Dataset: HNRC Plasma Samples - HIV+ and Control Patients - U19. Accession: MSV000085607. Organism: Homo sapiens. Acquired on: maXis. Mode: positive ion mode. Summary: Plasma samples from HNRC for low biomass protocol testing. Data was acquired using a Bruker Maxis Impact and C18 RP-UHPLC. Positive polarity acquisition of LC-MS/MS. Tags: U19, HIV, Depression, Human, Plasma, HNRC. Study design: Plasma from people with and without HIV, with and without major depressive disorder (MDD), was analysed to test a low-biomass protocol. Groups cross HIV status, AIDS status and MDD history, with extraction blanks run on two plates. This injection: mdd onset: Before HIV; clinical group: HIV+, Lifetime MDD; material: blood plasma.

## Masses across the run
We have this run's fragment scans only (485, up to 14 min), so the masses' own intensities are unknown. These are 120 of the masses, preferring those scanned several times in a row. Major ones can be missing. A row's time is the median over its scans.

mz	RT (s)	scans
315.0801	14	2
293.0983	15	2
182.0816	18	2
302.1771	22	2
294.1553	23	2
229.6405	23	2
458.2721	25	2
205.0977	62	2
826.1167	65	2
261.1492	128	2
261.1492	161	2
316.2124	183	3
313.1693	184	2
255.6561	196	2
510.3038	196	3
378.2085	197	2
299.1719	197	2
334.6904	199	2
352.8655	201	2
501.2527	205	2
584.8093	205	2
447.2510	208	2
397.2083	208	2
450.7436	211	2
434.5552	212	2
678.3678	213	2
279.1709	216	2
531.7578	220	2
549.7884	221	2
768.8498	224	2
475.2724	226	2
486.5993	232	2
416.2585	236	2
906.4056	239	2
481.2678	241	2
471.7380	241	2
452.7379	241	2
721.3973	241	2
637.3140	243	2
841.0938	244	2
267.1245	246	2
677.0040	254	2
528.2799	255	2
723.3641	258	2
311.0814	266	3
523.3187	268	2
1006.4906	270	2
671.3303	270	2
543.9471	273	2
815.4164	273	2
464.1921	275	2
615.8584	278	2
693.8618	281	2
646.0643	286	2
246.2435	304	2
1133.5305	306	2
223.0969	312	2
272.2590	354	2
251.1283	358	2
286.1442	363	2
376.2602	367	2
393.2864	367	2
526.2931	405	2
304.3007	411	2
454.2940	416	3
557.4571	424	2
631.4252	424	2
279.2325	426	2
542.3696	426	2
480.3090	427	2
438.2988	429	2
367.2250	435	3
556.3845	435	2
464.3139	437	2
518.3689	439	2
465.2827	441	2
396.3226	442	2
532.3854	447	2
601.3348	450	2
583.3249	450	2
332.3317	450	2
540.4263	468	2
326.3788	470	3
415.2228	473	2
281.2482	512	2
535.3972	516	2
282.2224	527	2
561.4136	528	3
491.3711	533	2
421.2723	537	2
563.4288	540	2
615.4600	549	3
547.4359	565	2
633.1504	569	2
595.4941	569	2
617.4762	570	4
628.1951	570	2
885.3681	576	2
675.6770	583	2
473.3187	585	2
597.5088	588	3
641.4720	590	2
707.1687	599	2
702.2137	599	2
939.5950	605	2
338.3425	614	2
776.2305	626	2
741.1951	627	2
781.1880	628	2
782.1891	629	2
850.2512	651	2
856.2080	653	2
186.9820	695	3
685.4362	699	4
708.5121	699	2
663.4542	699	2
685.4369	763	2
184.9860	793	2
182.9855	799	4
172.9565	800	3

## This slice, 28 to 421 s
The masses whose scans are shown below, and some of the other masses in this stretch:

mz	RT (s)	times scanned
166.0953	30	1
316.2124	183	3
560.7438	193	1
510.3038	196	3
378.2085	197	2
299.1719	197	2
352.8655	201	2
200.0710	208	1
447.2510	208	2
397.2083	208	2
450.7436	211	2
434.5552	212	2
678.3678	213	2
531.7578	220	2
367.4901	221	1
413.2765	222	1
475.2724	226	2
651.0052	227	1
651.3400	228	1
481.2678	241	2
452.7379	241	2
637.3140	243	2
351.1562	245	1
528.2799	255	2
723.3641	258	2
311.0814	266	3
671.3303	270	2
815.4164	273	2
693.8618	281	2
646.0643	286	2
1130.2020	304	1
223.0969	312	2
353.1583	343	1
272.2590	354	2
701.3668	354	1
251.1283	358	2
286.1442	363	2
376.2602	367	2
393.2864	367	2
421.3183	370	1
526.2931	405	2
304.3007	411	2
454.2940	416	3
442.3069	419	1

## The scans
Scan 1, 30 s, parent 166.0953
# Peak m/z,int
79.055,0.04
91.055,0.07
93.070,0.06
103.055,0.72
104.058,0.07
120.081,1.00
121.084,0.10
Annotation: No formula scored well. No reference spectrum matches.

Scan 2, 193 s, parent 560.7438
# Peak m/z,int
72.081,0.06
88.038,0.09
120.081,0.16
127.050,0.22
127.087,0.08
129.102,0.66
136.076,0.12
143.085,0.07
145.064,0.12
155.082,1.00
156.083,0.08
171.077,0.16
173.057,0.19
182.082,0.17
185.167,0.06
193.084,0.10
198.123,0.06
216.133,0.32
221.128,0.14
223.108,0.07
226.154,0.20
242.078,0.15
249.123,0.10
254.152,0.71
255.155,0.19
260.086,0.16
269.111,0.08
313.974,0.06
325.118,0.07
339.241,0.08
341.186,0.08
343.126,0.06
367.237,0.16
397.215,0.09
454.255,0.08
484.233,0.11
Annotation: Small ions: 171.077 C7H11N2O3+, 155.082 C7H11N2O2+, 143.085 C11H11+, 136.076 C8H10NO+, 127.087 C6H11N2O+, 127.050 C5H7N2O2+, 120.081 C8H10N+, 72.081 C4H10N+. Commonly read as 120.081 (phenylalanine immonium), though other structures fit. No formula scored well. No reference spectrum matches.

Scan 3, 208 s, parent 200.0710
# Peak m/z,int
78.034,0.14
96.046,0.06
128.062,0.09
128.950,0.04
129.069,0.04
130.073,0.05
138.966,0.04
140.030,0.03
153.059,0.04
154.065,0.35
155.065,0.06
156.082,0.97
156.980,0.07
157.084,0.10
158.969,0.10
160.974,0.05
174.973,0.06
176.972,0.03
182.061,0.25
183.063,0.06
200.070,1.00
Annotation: Tentative composition C12H10NO2+. The call may need more than this one scan.
Assigned peaks: 78.034 C5H4N+; 96.046 C5H6NO+; 154.065 C11H8N+ loss of CH2O2; 156.082 C11H10N+ loss of CO2; 182.061 C12H8NO+ loss of H2O; 200.070 precursor
Candidates for C12H9NO2 [M+H]+, with the chance of each: 3-quinolin-2-ylprop-2-enoic acid, O=C(O)C=Cc1ccc2ccccc2n1 0.52; something else 0.48

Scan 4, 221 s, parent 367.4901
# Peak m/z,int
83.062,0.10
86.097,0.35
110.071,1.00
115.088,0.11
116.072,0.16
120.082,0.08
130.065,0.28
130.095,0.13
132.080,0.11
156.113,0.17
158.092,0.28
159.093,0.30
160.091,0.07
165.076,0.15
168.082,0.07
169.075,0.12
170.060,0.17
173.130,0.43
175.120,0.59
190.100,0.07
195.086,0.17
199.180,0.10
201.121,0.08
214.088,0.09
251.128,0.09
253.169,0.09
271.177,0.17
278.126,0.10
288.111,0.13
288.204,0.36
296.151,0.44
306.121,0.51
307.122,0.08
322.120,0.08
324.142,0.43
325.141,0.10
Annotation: Small ions: 159.093 C10H11N2+, 130.065 C9H8N+, 110.071 C5H8N3+, 86.097 C5H12N+. Commonly read as 159.093 (tryptophan immonium), 130.065 (indole methylene), 110.071 (histidine immonium), though other structures fit. No formula scored well. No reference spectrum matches.

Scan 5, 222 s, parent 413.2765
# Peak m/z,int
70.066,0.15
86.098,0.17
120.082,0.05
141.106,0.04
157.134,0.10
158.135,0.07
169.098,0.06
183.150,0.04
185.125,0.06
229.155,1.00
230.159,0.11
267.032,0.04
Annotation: Small ions: 169.098 C8H13N2O2+, 157.134 C8H17N2O+. No formula scored well. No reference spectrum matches.

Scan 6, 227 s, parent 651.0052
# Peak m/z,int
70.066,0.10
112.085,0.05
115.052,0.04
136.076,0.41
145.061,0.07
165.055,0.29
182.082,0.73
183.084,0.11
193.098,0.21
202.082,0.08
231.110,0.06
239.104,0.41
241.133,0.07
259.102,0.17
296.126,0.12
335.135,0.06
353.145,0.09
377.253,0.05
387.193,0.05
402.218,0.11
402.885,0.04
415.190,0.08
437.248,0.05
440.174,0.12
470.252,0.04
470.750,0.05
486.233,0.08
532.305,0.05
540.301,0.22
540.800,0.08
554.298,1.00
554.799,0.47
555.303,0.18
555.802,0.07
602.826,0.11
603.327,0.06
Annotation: Small ions: 145.061 C5H9N2O3+, 136.076 C8H10NO+, 70.066 C4H8N+. Commonly read as 136.076 (tyrosine immonium), though other structures fit. No formula scored well. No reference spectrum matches.

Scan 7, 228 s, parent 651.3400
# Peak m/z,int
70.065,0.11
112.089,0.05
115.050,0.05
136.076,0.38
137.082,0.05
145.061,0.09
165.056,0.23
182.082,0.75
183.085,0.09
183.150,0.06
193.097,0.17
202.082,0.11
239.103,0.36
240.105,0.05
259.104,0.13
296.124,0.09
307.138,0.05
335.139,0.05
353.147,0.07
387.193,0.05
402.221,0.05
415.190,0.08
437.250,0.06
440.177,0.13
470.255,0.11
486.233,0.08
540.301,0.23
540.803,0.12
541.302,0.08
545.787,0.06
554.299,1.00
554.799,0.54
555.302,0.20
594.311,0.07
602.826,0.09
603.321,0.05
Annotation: Small ions: 145.061 C5H9N2O3+, 136.076 C8H10NO+, 70.065 C4H8N+. Commonly read as 136.076 (tyrosine immonium), though other structures fit. No formula scored well. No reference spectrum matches.

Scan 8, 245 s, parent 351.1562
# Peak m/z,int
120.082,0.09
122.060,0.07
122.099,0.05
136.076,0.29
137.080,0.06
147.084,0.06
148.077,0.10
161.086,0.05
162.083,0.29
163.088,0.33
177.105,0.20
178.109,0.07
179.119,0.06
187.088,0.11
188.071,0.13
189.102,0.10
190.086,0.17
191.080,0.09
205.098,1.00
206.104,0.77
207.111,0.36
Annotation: Tentative composition C17H23N2O6+.
Assigned peaks: 120.082 C8H10N+; 122.060 C7H8NO+; 136.076 C8H10NO+; 148.077 C9H10NO+; 163.088 C9H11N2O+; 179.119 C10H15N2O+; 188.071 C11H10NO2+; 189.102 C11H13N2O+; 205.098 C11H13N2O2+

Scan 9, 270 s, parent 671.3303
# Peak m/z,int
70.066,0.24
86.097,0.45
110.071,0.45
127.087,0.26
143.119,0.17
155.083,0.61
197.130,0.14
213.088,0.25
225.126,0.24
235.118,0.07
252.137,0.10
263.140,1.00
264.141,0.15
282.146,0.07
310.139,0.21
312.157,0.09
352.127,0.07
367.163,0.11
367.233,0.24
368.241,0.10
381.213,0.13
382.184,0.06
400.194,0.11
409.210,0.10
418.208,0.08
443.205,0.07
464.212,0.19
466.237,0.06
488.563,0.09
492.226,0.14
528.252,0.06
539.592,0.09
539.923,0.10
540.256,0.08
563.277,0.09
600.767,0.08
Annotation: Small ions: 127.087 C6H11N2O+, 110.071 C5H8N3+, 86.097 C5H12N+, 70.066 C4H8N+. Commonly read as 110.071 (histidine immonium), 86.097 (leucine or isoleucine immonium), 70.066 (proline immonium), though other structures fit. No formula scored well. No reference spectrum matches.

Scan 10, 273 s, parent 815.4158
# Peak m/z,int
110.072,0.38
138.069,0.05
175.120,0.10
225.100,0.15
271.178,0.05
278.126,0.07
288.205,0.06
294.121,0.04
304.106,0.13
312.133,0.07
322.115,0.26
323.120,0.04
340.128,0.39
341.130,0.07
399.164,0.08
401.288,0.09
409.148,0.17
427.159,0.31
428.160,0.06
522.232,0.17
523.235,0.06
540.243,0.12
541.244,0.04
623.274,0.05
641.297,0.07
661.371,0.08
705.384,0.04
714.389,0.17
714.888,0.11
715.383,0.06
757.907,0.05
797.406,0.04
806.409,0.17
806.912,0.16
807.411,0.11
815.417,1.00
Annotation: Mass differences fit H2O to 797.406. Small ions: 110.072 C5H8N3+. Commonly read as 110.072 (histidine immonium), though other structures fit. No formula scored well. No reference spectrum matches.

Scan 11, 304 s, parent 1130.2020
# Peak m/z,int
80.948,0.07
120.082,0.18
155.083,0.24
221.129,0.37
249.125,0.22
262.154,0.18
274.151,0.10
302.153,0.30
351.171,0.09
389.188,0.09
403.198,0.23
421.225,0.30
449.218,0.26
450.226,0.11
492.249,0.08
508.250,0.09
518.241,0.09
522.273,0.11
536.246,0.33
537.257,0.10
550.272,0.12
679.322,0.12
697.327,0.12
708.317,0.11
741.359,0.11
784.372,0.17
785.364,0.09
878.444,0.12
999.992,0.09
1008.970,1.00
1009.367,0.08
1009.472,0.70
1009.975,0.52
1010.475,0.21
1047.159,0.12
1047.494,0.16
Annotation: Small ions: 120.082 C8H10N+. Commonly read as 120.082 (phenylalanine immonium), though other structures fit. No formula scored well. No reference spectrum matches.

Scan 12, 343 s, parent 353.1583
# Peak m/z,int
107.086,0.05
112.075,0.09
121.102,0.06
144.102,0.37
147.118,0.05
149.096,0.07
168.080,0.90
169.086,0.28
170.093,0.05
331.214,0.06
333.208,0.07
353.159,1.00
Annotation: Small ions: 170.093 C7H12N3O2+, 107.086 C8H11+. No formula scored well. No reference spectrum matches.

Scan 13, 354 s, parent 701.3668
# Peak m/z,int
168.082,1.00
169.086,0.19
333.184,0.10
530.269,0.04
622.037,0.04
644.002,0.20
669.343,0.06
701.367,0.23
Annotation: Ranked ion formulas (unconfirmed): C41H48F3N4O3+, score 0.50. The first would be C41H47F3N4O3 as [M+H]+. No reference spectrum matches.

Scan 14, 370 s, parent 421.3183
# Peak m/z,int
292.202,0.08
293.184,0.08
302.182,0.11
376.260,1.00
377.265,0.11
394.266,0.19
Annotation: Ranked ion formulas (unconfirmed): C23H41N4O3+, score 0.11. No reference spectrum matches.

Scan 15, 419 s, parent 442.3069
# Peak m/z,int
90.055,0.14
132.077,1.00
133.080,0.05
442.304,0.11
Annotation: Tentative composition C26H40N3O3+. Likely class: Carboxylic acids and derivatives.
Assigned peaks: 90.055 C3H8NO2+; 132.077 C4H10N3O2+; 442.304 precursor

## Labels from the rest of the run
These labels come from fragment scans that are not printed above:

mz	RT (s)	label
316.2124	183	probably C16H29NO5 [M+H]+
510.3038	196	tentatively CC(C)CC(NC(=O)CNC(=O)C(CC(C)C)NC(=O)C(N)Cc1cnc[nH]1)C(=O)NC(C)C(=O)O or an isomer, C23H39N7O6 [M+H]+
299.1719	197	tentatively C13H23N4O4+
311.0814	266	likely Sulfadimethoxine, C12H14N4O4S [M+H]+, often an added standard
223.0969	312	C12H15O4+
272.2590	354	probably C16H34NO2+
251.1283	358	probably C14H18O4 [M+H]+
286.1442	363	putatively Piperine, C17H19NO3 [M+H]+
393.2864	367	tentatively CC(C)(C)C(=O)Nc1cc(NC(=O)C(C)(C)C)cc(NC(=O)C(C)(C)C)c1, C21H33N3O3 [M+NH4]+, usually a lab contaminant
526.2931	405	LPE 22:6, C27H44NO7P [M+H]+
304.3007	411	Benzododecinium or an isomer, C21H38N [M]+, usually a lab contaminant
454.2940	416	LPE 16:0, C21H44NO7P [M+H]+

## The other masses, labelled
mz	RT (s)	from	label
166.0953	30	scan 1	unlabelled
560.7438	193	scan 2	unlabelled
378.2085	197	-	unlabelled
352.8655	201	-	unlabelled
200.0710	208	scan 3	tentatively C12H10NO2+
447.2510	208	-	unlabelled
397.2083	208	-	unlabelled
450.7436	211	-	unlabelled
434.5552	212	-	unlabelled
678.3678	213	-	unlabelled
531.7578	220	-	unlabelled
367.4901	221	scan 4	unlabelled
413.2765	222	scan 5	unlabelled
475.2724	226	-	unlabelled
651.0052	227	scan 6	unlabelled
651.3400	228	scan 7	unlabelled
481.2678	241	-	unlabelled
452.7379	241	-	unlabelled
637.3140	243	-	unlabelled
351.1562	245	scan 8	tentatively C17H23N2O6+
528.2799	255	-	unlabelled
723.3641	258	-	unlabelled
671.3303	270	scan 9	unlabelled
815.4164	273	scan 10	unlabelled
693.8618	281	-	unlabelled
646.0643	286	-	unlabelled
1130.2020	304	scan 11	unlabelled
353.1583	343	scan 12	unlabelled
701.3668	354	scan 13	unlabelled
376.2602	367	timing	probably [M+H]+ of the molecule that gives 393.2864 (C21H33N3O3), usually a lab contaminant
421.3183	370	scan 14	unlabelled
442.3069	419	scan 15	tentatively C26H40N3O3+

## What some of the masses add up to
- At 367 s, 2 masses probably come from one molecule, tentatively CC(C)(C)C(=O)Nc1cc(NC(=O)C(C)(C)C)cc(NC(=O)C(C)(C)C)c1 (C21H33N3O3), usually a lab contaminant: 393.2864 [M+NH4]+ and 376.2602 [M+H]+.